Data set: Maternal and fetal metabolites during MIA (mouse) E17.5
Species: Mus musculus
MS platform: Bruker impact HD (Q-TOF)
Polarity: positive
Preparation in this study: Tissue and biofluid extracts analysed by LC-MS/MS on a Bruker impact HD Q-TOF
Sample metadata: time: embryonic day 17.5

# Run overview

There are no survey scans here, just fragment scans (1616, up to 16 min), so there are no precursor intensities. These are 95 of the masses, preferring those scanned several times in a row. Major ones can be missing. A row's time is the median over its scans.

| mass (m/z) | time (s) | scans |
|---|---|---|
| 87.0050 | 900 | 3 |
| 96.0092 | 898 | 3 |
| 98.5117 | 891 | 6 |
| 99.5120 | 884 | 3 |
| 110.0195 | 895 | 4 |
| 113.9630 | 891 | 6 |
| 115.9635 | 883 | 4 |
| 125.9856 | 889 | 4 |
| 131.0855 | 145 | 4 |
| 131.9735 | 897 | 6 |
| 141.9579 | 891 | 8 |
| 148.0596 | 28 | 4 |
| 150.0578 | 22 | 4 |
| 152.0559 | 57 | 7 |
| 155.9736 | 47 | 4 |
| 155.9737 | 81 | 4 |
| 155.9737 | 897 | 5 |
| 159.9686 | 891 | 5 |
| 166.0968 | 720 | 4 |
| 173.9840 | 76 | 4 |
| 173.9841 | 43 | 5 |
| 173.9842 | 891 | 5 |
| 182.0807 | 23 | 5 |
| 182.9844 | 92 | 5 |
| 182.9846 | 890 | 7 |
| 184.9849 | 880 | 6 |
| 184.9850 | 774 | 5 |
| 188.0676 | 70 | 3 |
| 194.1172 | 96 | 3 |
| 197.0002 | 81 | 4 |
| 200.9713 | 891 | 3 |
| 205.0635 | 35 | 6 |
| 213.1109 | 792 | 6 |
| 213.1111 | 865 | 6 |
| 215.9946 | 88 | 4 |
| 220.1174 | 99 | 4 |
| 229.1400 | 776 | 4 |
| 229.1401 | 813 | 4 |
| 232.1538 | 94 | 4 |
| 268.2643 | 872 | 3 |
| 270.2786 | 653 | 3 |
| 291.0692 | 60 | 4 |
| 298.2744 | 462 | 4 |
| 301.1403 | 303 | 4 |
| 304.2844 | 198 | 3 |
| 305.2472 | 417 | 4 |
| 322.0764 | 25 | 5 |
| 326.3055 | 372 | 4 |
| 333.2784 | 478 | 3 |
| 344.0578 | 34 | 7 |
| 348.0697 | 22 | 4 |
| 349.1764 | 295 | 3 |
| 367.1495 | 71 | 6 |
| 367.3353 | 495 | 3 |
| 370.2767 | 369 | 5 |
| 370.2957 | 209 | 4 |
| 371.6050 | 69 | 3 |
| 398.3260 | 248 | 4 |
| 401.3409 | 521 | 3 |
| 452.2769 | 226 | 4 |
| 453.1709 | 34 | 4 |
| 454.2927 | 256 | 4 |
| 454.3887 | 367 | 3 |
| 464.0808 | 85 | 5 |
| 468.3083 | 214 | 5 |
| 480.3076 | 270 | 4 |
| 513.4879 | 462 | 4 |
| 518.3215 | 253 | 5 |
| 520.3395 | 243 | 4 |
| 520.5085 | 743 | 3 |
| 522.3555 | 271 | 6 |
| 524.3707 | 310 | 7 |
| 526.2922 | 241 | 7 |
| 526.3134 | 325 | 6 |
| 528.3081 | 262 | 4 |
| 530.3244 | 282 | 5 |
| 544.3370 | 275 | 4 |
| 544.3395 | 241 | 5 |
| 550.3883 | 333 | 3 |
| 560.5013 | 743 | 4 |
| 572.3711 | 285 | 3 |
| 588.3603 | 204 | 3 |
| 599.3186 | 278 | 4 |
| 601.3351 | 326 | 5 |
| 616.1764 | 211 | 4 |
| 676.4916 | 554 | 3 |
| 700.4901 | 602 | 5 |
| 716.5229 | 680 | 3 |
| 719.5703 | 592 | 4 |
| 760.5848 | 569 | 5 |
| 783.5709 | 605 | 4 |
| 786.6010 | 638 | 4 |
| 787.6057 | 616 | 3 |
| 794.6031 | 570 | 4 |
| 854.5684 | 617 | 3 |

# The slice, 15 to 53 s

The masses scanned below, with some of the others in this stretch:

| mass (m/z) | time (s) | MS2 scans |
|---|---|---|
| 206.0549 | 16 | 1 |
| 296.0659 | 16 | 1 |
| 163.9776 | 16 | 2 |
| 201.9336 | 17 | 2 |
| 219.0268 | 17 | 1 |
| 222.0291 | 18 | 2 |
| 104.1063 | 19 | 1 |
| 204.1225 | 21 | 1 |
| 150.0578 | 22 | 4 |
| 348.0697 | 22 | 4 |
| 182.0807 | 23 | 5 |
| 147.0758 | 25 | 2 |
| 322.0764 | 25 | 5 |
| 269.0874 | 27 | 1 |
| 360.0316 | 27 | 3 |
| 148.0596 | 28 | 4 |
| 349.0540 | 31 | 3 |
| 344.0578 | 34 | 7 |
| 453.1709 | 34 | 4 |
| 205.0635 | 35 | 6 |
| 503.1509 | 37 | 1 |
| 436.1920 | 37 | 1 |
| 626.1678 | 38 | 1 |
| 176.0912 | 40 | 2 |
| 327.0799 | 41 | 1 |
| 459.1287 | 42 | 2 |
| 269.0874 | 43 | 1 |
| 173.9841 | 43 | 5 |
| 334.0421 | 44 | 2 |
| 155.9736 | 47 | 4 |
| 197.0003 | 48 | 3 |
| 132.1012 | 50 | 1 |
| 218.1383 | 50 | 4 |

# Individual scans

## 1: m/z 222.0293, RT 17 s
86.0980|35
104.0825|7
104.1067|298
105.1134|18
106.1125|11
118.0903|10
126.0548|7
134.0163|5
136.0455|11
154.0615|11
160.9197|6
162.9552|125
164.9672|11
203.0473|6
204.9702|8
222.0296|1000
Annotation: [M+K]+ of C5H14NO4P, probably Phosphocholine, C[N+](C)(C)CCOP(=O)([O-])O. Estimated probability 0.78. Likely class: Organic phosphoric acids and derivatives.
Chance of each structure for C5H14NO4P [M+K]+:
Phosphocholine, C[N+](C)(C)CCOP(=O)([O-])O 78%
not listed 22%
Peak assignments:
m/z 222.0296 C5H14KNO4P+ (precursor)
m/z 162.9552 C2H5KO4P+ (C3H9N lost)
m/z 104.1067 C5H14NO+ choline

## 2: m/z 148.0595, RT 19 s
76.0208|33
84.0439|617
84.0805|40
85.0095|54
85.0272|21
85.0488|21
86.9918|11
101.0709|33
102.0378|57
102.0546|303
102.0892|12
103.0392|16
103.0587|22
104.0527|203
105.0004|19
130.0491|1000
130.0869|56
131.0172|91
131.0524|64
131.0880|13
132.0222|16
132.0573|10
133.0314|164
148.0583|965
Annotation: Losses from the precursor: H2O to 130.0491, CH2O2 to 102.0546, CH2O2 + H2O to 84.0439. Low-mass fragments fit 130.0491 C5H8NO3+, 102.0546 C4H8NO2+, 84.0439 C4H6NO+. Often a marker: 84.0439 (glutamate or glutamine fragment); isomers are possible.

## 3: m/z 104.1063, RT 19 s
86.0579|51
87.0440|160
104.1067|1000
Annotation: Ion formula probably C5H14NO+. A better scan would help confirm this.

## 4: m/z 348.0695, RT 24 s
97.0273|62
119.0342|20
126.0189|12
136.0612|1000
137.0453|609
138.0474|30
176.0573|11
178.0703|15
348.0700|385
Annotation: [M+H]+ of C10H14N5O7P, probably adenosine 5'-monophosphate, Nc1ncnc2c1ncn2C1OC(COP(=O)(O)O)C(O)C1O. Estimated probability 0.80.
Chance of each structure for C10H14N5O7P [M+H]+:
adenosine 5'-monophosphate, Nc1ncnc2c1ncn2C1OC(COP(=O)(O)O)C(O)C1O 80%
3'-AMP, Nc1ncnc2c1ncn2C1OC(CO)C(OP(=O)(O)O)C1O 3%
not listed 17%
Peak assignments:
m/z 348.0700 C10H15N5O7P+ (precursor)
m/z 137.0453 C5H5N4O+
m/z 136.0612 C5H6N5+ protonated adenine
m/z 97.0273 C5H5O2+

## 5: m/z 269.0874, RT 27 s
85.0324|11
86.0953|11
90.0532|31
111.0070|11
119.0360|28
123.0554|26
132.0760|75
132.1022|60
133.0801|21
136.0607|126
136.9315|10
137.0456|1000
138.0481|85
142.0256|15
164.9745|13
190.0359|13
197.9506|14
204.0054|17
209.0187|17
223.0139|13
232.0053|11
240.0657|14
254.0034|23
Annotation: [M+H]+ of C10H12N4O5, probably Inosine, O=c1nc[nH]c2c1ncn2C1OC(CO)C(O)C1O. Estimated probability 0.88. Likely class: Purine nucleosides.
Chance of each structure for C10H12N4O5 [M+H]+:
Inosine, O=c1nc[nH]c2c1ncn2C1OC(CO)C(O)C1O 88%
not listed 12%
Peak assignments:
m/z 137.0456 C5H5N4O+
m/z 136.0607 C4H10NO4+
m/z 132.0760 C4H10N3O2+

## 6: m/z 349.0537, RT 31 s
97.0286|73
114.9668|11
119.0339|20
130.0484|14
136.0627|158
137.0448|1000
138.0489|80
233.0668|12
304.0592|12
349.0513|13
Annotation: Tentatively Inosine-5'-monophosphate, O=c1nc[nH]c2c1ncn2C1OC(COP(=O)(O)O)C(O)C1O (C10H13N4O8P, [M+H]+). Estimated probability 0.68.
Chance of each structure for C10H13N4O8P [M+H]+:
Inosine-5'-monophosphate, O=c1nc[nH]c2c1ncn2C1OC(COP(=O)(O)O)C(O)C1O 68%
not listed 32%
Peak assignments:
m/z 349.0513 C10H14N4O8P+ (precursor)
m/z 97.0286 C5H5O2+

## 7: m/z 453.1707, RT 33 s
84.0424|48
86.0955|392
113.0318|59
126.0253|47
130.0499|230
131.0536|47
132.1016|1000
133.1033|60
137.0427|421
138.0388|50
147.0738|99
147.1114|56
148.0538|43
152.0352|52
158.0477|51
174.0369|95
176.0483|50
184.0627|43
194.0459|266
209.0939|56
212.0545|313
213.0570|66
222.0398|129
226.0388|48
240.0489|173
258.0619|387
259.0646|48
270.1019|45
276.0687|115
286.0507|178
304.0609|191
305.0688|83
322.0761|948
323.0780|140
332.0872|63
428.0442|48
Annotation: Low-mass fragments fit 132.1016 C6H14NO2+, 130.0499 C5H8NO3+, 86.0955 C5H12N+. Often a marker: 86.0955 (leucine or isoleucine immonium); isomers are possible.

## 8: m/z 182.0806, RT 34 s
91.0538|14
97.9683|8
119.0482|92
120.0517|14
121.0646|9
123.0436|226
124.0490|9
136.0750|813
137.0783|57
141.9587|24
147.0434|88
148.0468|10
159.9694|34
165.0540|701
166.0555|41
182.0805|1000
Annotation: Tyrosine, C9H11NO3, [M+H]+, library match (level 2). SMILES O=C(O)C(N)Cc1ccc(O)cc1.
Peak assignments:
m/z 182.0805 C9H12NO3+ (precursor)
m/z 165.0540 C9H9O3+ (NH3 lost)
m/z 147.0434 C9H7O2+ (H2O + NH3 lost)
m/z 136.0750 C8H10NO+ (CH2O2 lost)
m/z 123.0436 C7H7O2+ (C2H5NO lost)
m/z 119.0482 C8H7O+ (CH5NO2 lost)

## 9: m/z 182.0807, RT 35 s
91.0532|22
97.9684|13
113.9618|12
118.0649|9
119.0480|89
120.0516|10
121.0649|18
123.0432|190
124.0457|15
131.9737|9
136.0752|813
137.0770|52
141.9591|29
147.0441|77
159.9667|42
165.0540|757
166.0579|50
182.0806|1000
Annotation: [M+H]+, C9H11NO3, NC(Cc1ccc(O)cc1)C(=O)O, Tyrosine [level 2] Stereochemistry is not determined.
Peak assignments:
m/z 182.0806 C9H12NO3+ (precursor)
m/z 165.0540 C9H9O3+ (NH3 lost)
m/z 147.0441 C9H7O2+ (H2O + NH3 lost)
m/z 136.0752 C8H10NO+ (CH2O2 lost)
m/z 123.0432 C7H7O2+ (C2H5NO lost)
m/z 119.0480 C8H7O+ (CH5NO2 lost)

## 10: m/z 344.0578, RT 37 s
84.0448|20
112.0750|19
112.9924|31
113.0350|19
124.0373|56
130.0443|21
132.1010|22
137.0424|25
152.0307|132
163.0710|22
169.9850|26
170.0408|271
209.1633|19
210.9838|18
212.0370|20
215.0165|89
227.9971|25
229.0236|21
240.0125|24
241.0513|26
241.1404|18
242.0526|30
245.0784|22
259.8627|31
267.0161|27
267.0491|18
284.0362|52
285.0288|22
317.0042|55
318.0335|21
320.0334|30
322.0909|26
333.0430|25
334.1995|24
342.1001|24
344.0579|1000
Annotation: Ion formula probably C11H15NNaO10+. Estimated probability 0.80. Likely class: Carboxylic acids and derivatives.
Peak assignments:
m/z 344.0579 C11H15NNaO10+ (precursor)
m/z 284.0362 C9H11NNaO8+ (C2H4O2 lost)
m/z 240.0125 C9H6NO7+
m/z 227.9971 C4H6NO10+
m/z 210.9838 C6H4NaO7+
m/z 170.0408 C5H9NNaO4+
m/z 152.0307 C5H7NNaO3+
m/z 124.0373 C4H7NNaO2+
m/z 112.0750 C6H10NO+
m/z 84.0448 C4H6NO+

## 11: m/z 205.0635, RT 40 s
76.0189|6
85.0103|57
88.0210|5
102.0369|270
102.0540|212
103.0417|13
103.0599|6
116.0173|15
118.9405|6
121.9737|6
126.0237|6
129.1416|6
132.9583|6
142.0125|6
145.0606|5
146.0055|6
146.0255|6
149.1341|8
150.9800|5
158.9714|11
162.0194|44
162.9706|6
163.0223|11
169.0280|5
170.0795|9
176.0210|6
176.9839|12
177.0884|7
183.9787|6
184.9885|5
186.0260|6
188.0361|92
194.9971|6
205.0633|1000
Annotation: Likely formula C7H12N2O3S ([M+H]+, ion C7H13N2O3S+). Estimated probability 0.84.
Chance of each structure for C7H12N2O3S [M+H]+:
2-[(2-methyl-1,3-thiazolidine-4-carbonyl)amino]acetic acid, CC1NC(C(=O)NCC(=O)O)CS1 32%
not listed 68%
Peak assignments:
m/z 205.0633 C7H13N2O3S+ (precursor)
m/z 188.0361 C7H10NO3S+ (NH3 lost)
m/z 102.0540 C4H8NO2+
m/z 102.0369 C4H8NS+
m/z 85.0103 C4H5S+

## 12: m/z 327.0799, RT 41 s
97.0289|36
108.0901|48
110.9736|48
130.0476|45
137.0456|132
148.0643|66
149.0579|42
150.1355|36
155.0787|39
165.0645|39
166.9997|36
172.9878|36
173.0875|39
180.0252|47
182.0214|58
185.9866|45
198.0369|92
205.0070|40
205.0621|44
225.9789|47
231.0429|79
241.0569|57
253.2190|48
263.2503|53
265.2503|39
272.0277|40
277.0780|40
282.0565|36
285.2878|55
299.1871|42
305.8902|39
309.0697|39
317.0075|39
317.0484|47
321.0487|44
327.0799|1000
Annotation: Ion formula C11H16N2NaO8+; adduct and structure open. This ion alone may not settle the call.

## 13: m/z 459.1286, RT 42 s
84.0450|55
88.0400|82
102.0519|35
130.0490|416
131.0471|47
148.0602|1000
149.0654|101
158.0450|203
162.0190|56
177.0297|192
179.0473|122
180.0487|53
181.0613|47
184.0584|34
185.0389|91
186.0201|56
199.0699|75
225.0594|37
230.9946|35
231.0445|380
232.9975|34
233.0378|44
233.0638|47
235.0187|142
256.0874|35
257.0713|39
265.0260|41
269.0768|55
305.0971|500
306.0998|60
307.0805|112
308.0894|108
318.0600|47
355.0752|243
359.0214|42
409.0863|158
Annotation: Reads as metal adduct ion. Estimated probability 0.52.

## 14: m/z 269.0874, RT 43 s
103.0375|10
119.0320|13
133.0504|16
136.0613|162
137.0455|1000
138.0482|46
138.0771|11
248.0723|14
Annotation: Inosine, O=c1nc[nH]c2c1ncn2C1OC(CO)C(O)C1O; C10H12N4O5, [M+H]+. No standard was run. Estimated probability 0.91. Likely class: Purine nucleosides.
Chance of each structure for C10H12N4O5 [M+H]+:
Inosine, O=c1nc[nH]c2c1ncn2C1OC(CO)C(O)C1O 91%
not listed 9%
Peak assignments:
m/z 137.0455 C5H5N4O+

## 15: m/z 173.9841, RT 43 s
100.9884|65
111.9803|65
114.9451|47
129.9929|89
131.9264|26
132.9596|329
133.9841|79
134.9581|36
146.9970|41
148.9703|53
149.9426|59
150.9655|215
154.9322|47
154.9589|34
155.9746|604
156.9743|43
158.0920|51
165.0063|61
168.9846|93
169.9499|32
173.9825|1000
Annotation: Reads as inorganic or metal-containing ion. Estimated probability 0.80.

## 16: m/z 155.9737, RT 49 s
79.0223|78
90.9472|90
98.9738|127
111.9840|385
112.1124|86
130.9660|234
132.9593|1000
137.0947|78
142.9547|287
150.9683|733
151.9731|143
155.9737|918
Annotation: Reads as inorganic or metal-containing ion. Estimated probability 0.80.

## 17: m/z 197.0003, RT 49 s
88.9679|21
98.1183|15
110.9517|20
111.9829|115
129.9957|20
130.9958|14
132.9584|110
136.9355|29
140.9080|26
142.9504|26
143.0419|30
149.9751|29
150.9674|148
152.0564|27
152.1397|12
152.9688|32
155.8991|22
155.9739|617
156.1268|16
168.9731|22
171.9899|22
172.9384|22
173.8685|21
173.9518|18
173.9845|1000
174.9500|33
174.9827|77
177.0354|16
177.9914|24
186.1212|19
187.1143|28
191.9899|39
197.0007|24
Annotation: Reads as inorganic or metal-containing ion. Estimated probability 0.80.

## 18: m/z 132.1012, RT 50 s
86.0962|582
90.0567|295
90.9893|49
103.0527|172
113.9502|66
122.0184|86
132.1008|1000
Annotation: Likely formula C6H13NO2 ([M+H]+, ion C6H14NO2+).

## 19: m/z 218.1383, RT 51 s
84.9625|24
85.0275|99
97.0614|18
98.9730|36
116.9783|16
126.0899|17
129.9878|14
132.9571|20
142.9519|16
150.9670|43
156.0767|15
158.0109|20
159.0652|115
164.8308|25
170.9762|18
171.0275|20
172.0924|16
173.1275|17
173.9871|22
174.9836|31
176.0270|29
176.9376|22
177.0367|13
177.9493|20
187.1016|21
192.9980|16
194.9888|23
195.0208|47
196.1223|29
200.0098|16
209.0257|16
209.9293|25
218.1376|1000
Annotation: Ion formula C10H20NO4+; adduct and structure open.

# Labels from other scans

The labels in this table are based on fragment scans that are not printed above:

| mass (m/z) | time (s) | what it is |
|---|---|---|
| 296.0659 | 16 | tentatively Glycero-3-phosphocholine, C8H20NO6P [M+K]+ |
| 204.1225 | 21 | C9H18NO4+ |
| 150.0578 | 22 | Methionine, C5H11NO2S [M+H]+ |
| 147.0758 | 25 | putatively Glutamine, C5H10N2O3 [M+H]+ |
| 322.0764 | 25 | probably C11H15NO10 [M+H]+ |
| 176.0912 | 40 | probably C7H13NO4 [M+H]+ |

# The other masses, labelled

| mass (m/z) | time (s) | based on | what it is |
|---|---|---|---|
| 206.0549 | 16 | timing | probably [M+Na]+ of the molecule that gives 222.0291 (likely Phosphocholine) |
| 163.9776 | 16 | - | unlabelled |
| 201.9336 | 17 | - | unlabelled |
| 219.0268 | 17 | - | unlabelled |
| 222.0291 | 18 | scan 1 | likely Phosphocholine, C5H14NO4P [M+K]+ |
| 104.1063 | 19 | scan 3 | tentatively C5H14NO+ |
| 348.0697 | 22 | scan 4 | likely adenosine 5'-monophosphate, C10H14N5O7P [M+H]+ |
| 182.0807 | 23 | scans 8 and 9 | putatively Tyrosine, C9H11NO3 [M+H]+ |
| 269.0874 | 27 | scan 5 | likely Inosine, C10H12N4O5 [M+H]+ |
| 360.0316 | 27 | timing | probably [M+K]+ of the molecule that gives 322.0764 (C11H15NO10) |
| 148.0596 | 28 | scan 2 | unlabelled |
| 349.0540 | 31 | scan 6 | tentatively Inosine-5'-monophosphate, C10H13N4O8P [M+H]+ |
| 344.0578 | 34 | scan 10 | tentatively C11H15NNaO10+ |
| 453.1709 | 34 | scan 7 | unlabelled |
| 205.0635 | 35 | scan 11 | probably C7H12N2O3S [M+H]+ |
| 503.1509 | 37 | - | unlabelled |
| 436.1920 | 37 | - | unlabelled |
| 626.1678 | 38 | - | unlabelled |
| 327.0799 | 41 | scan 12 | probably C11H16N2NaO8+ |
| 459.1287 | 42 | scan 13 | probably a metal adduct ion |
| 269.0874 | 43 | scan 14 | Inosine, C10H12N4O5 [M+H]+ |
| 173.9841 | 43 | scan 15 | probably an inorganic or metal-containing ion |
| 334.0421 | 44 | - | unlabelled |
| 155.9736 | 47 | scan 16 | probably an inorganic or metal-containing ion |
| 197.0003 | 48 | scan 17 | probably an inorganic or metal-containing ion |
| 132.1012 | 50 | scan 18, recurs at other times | probably C6H13NO2 [M+H]+ (perhaps background, or a peak's tail) |
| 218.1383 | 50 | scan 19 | probably C10H20NO4+ |

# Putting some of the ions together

- At 18 s, 2 masses probably come from one molecule, likely Phosphocholine (C5H14NO4P): 222.0291 [M+K]+ and 206.0549 [M+Na]+.
- At 25 s, 2 masses probably come from one molecule, C11H15NO10: 322.0764 [M+H]+ and 360.0316 [M+K]+.